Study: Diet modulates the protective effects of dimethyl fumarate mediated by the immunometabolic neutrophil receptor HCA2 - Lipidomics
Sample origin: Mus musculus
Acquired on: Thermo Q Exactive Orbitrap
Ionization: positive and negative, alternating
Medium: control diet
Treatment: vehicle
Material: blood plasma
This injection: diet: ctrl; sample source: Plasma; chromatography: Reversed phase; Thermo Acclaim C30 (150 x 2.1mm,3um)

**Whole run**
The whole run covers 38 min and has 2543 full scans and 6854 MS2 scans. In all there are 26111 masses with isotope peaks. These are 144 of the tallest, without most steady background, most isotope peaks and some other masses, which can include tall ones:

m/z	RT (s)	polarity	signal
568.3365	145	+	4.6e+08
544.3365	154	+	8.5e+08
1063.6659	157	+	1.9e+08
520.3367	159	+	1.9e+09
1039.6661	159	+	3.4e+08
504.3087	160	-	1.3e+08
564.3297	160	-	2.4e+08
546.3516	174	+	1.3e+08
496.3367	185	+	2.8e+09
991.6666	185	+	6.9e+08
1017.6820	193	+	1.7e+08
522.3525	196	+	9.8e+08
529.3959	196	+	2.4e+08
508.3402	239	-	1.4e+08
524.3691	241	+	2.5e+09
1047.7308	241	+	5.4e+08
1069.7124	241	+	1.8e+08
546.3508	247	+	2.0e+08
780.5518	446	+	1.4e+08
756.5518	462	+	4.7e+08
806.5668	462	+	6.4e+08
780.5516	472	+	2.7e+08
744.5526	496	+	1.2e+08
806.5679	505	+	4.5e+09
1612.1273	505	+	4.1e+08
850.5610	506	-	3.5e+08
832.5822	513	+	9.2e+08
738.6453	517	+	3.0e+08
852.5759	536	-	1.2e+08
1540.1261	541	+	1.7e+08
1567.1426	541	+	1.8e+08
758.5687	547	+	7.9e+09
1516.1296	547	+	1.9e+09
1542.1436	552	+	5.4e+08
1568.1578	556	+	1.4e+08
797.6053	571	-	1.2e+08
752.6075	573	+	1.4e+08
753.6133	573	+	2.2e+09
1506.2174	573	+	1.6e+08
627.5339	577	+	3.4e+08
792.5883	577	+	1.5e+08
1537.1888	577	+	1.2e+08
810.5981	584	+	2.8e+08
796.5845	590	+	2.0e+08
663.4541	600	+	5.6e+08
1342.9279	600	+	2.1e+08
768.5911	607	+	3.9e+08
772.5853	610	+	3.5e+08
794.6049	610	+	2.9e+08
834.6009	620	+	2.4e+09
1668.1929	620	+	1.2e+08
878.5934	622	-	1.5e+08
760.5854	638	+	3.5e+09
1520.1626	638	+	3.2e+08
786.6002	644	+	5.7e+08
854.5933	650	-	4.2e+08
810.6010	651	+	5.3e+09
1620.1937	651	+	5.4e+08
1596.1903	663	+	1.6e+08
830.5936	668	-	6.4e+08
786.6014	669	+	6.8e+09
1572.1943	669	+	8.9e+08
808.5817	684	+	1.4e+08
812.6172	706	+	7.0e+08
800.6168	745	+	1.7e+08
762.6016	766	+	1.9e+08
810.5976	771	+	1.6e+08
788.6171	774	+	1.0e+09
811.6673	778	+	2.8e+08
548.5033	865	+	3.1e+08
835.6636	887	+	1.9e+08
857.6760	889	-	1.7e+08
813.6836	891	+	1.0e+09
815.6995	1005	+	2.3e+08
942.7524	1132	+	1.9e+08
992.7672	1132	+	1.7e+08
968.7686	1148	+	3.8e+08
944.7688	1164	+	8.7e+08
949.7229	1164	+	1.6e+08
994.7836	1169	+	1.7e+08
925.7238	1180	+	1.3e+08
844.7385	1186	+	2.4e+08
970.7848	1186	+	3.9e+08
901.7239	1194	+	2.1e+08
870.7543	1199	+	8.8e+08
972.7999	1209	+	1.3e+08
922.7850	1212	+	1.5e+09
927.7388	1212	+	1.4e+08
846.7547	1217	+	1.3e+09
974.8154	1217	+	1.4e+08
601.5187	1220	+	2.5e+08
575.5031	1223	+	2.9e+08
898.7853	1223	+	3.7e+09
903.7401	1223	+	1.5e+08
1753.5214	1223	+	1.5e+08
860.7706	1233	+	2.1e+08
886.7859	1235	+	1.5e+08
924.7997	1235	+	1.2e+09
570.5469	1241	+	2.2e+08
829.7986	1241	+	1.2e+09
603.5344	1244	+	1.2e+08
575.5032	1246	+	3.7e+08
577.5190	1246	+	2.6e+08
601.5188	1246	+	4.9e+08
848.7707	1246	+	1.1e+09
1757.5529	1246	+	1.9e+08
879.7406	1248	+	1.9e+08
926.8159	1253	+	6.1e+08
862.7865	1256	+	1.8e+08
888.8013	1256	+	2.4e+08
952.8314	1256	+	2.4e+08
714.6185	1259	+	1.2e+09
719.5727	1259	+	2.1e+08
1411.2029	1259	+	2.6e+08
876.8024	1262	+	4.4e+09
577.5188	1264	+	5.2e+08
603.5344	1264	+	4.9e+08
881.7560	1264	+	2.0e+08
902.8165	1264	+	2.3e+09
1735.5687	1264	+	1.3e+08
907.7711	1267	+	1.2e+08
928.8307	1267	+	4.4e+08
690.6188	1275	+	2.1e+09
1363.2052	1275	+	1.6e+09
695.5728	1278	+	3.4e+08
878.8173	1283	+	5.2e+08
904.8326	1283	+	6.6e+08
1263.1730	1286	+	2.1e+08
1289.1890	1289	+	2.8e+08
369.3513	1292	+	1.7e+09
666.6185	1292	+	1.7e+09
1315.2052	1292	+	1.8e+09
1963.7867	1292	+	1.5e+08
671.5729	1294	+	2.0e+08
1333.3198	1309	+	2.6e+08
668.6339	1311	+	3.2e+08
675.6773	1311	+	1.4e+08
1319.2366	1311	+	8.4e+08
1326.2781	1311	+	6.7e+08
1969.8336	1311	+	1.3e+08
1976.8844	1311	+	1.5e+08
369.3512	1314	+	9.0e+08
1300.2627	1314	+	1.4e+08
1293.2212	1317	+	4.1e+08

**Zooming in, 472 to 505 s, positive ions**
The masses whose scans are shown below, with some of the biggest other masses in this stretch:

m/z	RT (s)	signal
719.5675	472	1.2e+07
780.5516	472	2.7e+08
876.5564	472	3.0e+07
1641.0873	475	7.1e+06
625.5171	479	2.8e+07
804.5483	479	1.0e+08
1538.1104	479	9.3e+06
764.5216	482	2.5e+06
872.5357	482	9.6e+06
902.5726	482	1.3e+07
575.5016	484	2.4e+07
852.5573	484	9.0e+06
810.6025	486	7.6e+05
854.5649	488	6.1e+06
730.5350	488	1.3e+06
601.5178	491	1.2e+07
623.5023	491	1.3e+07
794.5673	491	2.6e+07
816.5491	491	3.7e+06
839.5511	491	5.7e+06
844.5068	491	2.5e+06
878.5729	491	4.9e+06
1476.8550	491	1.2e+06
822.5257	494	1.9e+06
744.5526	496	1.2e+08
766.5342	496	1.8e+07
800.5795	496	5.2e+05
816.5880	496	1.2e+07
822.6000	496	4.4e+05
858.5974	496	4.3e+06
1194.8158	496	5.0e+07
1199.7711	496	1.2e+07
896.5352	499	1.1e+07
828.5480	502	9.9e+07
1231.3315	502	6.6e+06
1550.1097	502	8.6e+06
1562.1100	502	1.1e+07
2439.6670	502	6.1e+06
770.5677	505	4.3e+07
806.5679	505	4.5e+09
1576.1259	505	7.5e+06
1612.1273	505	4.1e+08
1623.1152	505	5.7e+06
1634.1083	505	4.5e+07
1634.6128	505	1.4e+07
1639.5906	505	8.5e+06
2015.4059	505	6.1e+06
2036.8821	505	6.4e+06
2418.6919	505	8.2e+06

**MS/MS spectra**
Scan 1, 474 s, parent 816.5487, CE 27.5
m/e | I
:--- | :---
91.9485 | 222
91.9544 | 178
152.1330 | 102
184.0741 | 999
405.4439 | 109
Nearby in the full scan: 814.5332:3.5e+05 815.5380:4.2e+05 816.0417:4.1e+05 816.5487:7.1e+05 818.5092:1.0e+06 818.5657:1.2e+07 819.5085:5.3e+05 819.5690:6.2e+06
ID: The ion is C45H80NNaO8P+. Another ion of the same compound would help confirm this. (p = 0.92).
Peak assignments: m/z 405.4439 C29H57+

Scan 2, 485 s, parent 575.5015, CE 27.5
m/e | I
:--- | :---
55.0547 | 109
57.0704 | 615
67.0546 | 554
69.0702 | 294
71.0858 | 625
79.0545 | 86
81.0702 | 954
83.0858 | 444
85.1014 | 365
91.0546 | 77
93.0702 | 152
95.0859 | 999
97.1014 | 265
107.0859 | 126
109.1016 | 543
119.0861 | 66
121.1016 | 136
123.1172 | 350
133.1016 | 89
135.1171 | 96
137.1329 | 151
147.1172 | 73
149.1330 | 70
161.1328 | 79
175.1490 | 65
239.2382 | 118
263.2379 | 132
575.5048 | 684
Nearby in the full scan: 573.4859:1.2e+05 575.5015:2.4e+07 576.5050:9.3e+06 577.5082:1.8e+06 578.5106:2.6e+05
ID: C37H67O4+; most likely C37H68O5 as [M+H-H2O]+. No structure assigned. (p = 0.95).
Peak assignments: m/z 55.0547 C4H7+; m/z 57.0704 C4H9+; m/z 67.0546 C5H7+; m/z 69.0702 C5H9+; m/z 71.0858 C5H11+; m/z 79.0545 C6H7+; m/z 81.0702 C6H9+; m/z 83.0858 C6H11+; m/z 85.1014 C6H13+; m/z 91.0546 C7H7+; m/z 93.0702 C7H9+; m/z 95.0859 C7H11+; m/z 97.1014 C7H13+; m/z 107.0859 C8H11+; m/z 109.1016 C8H13+; m/z 119.0861 C9H11+; m/z 121.1016 C9H13+; m/z 123.1172 C9H15+; m/z 133.1016 C10H13+; m/z 135.1171 C10H15+; m/z 137.1329 C10H17+; m/z 147.1172 C11H15+; m/z 149.1330 C11H17+; m/z 161.1328 C12H17+; m/z 175.1490 C13H19+; m/z 239.2382 C16H31O+; m/z 263.2379 C18H31O+; m/z 575.5048 precursor

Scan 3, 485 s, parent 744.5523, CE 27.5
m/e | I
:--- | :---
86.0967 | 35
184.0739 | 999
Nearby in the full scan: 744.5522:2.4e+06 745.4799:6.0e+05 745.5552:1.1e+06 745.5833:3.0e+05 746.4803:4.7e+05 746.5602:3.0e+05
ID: The ion is C41H79NO8P+. (p = 1.00).
Peak assignments: m/z 184.0739 C5H15NO4P+

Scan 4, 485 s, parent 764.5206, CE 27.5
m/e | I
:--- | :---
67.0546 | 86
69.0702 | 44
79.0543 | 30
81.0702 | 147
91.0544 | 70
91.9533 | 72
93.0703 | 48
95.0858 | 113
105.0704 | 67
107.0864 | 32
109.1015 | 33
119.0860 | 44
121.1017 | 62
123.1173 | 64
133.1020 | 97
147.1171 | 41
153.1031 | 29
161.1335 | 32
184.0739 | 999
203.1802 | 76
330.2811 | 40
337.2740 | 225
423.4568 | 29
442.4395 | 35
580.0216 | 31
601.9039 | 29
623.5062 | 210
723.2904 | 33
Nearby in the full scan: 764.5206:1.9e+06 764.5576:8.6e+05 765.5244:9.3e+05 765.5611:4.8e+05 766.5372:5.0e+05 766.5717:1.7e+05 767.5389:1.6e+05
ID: The ion is C43H75NO8P+. (p = 1.00). Likely class: Glycerophospholipids.
Peak assignments: m/z 67.0546 C5H7+; m/z 69.0702 C5H9+; m/z 81.0702 C6H9+; m/z 91.0544 C7H7+; m/z 93.0703 C7H9+; m/z 95.0858 C7H11+; m/z 105.0704 C8H9+; m/z 119.0860 C9H11+; m/z 121.1017 C9H13+; m/z 123.1173 C9H15+; m/z 133.1020 C10H13+; m/z 147.1171 C11H15+; m/z 184.0739 C5H15NO4P+; m/z 203.1802 C15H23+; m/z 330.2811 C22H36NO+; m/z 337.2740 C21H37O3+; m/z 623.5062 C41H67O4+

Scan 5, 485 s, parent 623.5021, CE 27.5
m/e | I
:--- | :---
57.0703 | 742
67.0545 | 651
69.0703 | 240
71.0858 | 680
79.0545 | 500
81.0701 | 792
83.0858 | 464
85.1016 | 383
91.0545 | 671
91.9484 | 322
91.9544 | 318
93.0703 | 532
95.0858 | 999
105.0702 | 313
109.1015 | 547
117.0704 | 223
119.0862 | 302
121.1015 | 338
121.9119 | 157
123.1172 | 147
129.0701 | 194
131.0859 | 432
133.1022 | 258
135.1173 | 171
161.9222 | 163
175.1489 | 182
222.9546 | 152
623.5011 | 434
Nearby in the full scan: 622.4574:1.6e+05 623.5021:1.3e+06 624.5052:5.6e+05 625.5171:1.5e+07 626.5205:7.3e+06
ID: Ion formula probably C41H67O4+.
Peak assignments: m/z 57.0703 C4H9+; m/z 67.0545 C5H7+; m/z 69.0703 C5H9+; m/z 71.0858 C5H11+; m/z 79.0545 C6H7+; m/z 81.0701 C6H9+; m/z 83.0858 C6H11+; m/z 85.1016 C6H13+; m/z 91.0545 C7H7+; m/z 93.0703 C7H9+; m/z 95.0858 C7H11+; m/z 105.0702 C8H9+; m/z 109.1015 C8H13+; m/z 117.0704 C9H9+; m/z 119.0862 C9H11+; m/z 121.1015 C9H13+; m/z 123.1172 C9H15+; m/z 129.0701 C10H9+; m/z 131.0859 C10H11+; m/z 133.1022 C10H13+; m/z 135.1173 C10H15+; m/z 175.1489 C13H19+; m/z 623.5011 precursor

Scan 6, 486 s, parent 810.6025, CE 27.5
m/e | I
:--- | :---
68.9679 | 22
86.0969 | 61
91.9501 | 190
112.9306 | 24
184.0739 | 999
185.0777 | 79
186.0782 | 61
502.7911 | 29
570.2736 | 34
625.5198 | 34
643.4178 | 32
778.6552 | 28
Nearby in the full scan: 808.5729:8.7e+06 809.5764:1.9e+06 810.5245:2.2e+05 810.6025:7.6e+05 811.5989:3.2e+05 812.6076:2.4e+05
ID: Lipid: PC 38:4 (C46H84NO8P, [M+H]+).
Peak assignments: m/z 86.0969 C5H12N+; m/z 184.0739 C5H15NO4P+

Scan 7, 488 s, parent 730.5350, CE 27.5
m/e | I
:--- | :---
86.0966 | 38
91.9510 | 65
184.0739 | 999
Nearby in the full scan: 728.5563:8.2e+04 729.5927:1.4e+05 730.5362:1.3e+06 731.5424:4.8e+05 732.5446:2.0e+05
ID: PC 32:2, C40H76NO8P, [M+H]+; phosphatidylcholine by its class-specific fragments.
Peak assignments: m/z 184.0739 C5H15NO4P+

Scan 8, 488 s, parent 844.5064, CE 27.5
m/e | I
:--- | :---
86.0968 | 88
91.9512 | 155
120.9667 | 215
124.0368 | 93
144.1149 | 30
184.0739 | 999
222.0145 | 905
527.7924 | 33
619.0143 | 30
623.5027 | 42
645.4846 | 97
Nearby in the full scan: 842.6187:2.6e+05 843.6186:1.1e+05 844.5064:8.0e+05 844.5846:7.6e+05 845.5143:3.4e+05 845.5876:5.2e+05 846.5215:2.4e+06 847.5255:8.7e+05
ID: Ion formula probably C45H76NNaO10P+. (p = 0.53).
Peak assignments: m/z 86.0968 C5H12N+; m/z 124.0368 C4H7NNaO2+; m/z 222.0145 C4H10NNaO6P+

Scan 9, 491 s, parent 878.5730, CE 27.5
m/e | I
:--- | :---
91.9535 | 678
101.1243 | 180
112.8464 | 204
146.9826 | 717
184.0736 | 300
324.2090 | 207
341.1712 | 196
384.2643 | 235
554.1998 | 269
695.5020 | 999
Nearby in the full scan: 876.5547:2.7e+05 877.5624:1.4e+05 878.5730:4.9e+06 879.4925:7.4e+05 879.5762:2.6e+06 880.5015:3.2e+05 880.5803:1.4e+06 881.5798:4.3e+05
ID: C50H82NNaO8P+; most likely C50H82NO8P as [M+Na]+. No structure assigned. (p = 0.73). Likely class: Glycerophospholipids. This scan alone may not settle the call.
Peak assignments: m/z 146.9826 C2H5NaO4P+; m/z 384.2643 C19H40NNaO3P+

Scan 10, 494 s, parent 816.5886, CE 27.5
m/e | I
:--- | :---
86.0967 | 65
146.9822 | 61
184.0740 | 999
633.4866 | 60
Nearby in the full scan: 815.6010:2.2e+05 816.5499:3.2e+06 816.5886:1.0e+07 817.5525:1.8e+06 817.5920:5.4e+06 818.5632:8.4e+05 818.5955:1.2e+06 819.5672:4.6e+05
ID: Ion formula probably C46H84NNaO7P+. (p = 0.57).
Peak assignments: m/z 86.0967 C5H12N+; m/z 146.9822 C2H5NaO4P+

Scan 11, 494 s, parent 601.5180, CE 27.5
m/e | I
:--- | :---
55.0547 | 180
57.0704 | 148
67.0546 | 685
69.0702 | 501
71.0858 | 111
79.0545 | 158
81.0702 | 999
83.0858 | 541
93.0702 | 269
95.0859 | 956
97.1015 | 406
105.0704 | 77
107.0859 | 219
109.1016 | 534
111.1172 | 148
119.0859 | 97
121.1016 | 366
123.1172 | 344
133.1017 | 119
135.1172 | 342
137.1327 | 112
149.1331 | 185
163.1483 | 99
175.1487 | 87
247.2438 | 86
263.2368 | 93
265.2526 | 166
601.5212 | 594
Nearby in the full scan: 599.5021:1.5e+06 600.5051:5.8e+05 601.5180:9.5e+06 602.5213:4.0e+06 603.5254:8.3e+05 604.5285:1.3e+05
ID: C39H69O4+; most likely C39H70O5 as [M+H-H2O]+. No structure assigned. (p = 0.90). Likely class: Glycerolipids.
Peak assignments: m/z 55.0547 C4H7+; m/z 57.0704 C4H9+; m/z 67.0546 C5H7+; m/z 69.0702 C5H9+; m/z 71.0858 C5H11+; m/z 79.0545 C6H7+; m/z 81.0702 C6H9+; m/z 83.0858 C6H11+; m/z 93.0702 C7H9+; m/z 95.0859 C7H11+; m/z 97.1015 C7H13+; m/z 105.0704 C8H9+; m/z 107.0859 C8H11+; m/z 109.1016 C8H13+; m/z 111.1172 C8H15+; m/z 119.0859 C9H11+; m/z 121.1016 C9H13+; m/z 123.1172 C9H15+; m/z 133.1017 C10H13+; m/z 135.1172 C10H15+; m/z 137.1327 C10H17+; m/z 149.1331 C11H17+; m/z 163.1483 C12H19+; m/z 175.1487 C13H19+; m/z 247.2438 C18H31+; m/z 263.2368 C18H31O+; m/z 265.2526 C18H33O+; m/z 601.5212 precursor

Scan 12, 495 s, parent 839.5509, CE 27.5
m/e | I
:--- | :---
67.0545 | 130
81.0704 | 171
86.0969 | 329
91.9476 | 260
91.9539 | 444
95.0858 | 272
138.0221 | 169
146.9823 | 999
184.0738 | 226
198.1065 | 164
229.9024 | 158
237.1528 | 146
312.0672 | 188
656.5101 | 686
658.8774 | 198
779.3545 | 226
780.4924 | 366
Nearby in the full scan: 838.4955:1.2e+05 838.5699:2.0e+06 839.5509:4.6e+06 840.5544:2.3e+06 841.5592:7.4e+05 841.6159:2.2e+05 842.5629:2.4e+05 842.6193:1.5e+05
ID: Low-mass fragments fit 95.0858 C7H11+, 86.0969 C5H12N+, 81.0704 C6H9+, 67.0545 C5H7+. Formula: undetermined. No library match.

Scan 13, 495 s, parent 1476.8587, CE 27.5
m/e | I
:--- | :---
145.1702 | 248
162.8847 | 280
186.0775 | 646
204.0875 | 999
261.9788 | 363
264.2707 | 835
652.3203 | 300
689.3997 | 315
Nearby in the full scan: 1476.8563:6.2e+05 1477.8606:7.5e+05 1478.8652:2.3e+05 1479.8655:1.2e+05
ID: C73H126N3O27+; most likely C73H125N3O27 as [M+H]+. No structure assigned. This scan alone may not settle the call. (p = 0.78).
Peak assignments: m/z 145.1702 C8H21N2+; m/z 186.0775 C8H12NO4+; m/z 204.0875 C8H14NO5+; m/z 264.2707 C18H34N+

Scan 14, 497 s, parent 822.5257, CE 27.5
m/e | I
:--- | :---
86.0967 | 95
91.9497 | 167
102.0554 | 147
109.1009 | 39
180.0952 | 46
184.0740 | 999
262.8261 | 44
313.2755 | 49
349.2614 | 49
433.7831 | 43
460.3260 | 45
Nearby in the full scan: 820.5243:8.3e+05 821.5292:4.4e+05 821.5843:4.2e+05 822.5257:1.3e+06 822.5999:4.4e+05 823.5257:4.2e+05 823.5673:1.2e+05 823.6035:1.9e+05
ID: Ion formula probably C45H77NO10P+.
Peak assignments: m/z 86.0967 C5H12N+; m/z 102.0554 C4H8NO2+; m/z 184.0740 C5H15NO4P+; m/z 313.2755 C19H37O3+; m/z 349.2614 C18H37O6+; m/z 460.3260 C24H46NO7+

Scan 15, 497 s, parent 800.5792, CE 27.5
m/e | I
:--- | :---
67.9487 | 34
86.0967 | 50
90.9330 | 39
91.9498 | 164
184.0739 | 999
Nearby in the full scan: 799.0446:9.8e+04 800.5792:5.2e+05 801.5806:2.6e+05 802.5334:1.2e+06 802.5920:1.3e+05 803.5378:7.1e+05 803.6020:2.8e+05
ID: Probably PC 36:3;O, C44H82NO9P, as [M+H]+. (p = 0.73).
Peak assignments: m/z 86.0967 C5H12N+; m/z 184.0739 C5H15NO4P+

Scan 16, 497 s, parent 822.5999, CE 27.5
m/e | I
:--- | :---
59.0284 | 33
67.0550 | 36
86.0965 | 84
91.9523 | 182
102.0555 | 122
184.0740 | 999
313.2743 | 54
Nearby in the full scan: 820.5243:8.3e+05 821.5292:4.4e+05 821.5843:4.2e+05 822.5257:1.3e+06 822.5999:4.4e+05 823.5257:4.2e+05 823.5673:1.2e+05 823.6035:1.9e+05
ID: C47H85NO8P+; most likely C47H84NO8P as [M+H]+. No structure assigned. (p = 0.91).
Peak assignments: m/z 86.0965 C5H12N+; m/z 102.0555 C4H8NO2+; m/z 184.0740 C5H15NO4P+; m/z 313.2743 C19H37O3+

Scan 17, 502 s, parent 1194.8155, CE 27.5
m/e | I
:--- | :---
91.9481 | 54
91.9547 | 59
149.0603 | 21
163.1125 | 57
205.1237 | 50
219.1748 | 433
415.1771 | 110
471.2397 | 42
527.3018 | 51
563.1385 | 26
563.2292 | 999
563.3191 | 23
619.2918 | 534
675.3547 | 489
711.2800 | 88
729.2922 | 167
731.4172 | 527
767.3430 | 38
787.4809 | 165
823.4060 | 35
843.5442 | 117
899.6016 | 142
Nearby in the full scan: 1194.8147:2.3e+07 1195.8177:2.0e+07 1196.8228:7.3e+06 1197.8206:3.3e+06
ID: Ion formula probably C73H112NO12+. (p = 0.35).
Peak assignments: m/z 163.1125 C11H15O+; m/z 205.1237 C13H17O2+; m/z 219.1748 C15H23O+; m/z 415.1771 C23H27O7+; m/z 471.2397 C27H35O7+; m/z 675.3547 C40H51O9+; m/z 729.2922 C41H45O12+; m/z 731.4172 C44H59O9+; m/z 787.4809 C48H67O9+; m/z 843.5442 C52H75O9+; m/z 899.6016 C56H83O9+

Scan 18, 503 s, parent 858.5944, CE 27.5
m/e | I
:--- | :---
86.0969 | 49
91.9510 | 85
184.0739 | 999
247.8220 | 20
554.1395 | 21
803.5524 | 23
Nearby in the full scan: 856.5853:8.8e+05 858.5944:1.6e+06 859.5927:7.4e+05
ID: C50H85NO8P+; most likely C50H84NO8P as [M+H]+. No structure assigned. This scan alone may not settle the call. (p = 0.89).
Peak assignments: m/z 86.0969 C5H12N+; m/z 184.0739 C5H15NO4P+

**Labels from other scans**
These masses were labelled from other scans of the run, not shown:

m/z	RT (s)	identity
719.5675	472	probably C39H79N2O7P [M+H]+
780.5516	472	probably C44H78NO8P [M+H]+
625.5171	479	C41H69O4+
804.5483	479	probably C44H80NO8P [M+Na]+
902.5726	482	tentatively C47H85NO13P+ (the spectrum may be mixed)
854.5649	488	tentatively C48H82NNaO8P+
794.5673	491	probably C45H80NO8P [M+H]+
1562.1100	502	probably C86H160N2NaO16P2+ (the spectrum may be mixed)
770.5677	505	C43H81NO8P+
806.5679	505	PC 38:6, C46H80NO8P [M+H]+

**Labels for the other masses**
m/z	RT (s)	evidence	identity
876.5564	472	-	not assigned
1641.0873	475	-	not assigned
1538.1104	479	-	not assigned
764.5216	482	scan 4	C43H75NO8P+
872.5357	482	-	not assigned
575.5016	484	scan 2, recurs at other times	probably C37H68O5 [M+H-H2O]+ (perhaps background, or a peak's tail)
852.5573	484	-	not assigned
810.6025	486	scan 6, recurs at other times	PC 38:4, C46H84NO8P [M+H]+ (perhaps background, or a peak's tail)
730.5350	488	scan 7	PC 32:2, C40H76NO8P [M+H]+
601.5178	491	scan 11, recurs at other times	probably C39H70O5 [M+H-H2O]+ (perhaps background, or a peak's tail)
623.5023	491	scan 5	tentatively C41H67O4+
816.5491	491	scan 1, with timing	probably [M+Na]+ of the molecule that gives 794.5673 (C45H80NO8P)
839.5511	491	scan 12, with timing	probably [M+NH4]+ of the molecule that gives 822.5257 (tentatively C45H76NO10P)
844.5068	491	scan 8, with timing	probably [M+Na]+ of the molecule that gives 822.5257 (tentatively C45H76NO10P)
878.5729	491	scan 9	probably C50H82NO8P [M+Na]+
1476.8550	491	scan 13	probably C73H125N3O27 [M+H]+
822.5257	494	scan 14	tentatively C45H77NO10P+, which with 844.5068 and 839.5511 fits [M+H]+ of C45H76NO10P
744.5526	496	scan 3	C41H79NO8P+
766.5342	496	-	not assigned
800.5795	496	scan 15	likely PC 36:3;O, C44H82NO9P [M+H]+
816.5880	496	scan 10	tentatively C46H84NNaO7P+
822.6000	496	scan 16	probably C47H84NO8P [M+H]+
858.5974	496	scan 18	probably C50H84NO8P [M+H]+
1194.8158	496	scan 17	tentatively C73H112NO12+
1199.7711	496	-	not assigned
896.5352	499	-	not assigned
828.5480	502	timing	probably [M+Na]+ of the molecule that gives 806.5679 (PC 38:6)
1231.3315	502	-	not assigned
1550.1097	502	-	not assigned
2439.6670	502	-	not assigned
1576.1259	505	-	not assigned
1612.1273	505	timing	probably [2M+H]+ of the molecule that gives 806.5679 (PC 38:6)
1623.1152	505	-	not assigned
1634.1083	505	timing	probably [2M+Na]+ of the molecule that gives 806.5679 (PC 38:6)
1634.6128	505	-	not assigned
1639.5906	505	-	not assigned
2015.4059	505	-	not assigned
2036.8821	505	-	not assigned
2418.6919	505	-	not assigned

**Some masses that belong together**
- At 491 s, 2 masses probably come from one molecule, C45H80NO8P: 794.5673 [M+H]+ and 816.5491 [M+Na]+.
- At 494 s, 3 masses probably come from one molecule, C45H76NO10P: 822.5257 [M+H]+, 844.5068 [M+Na]+ and 839.5511 [M+NH4]+.
- At 505 s, 4 masses probably come from one molecule, PC 38:6 (C46H80NO8P): 806.5679 [M+H]+, 828.5480 [M+Na]+, 1612.1273 [2M+H]+ and 1634.1083 [2M+Na]+.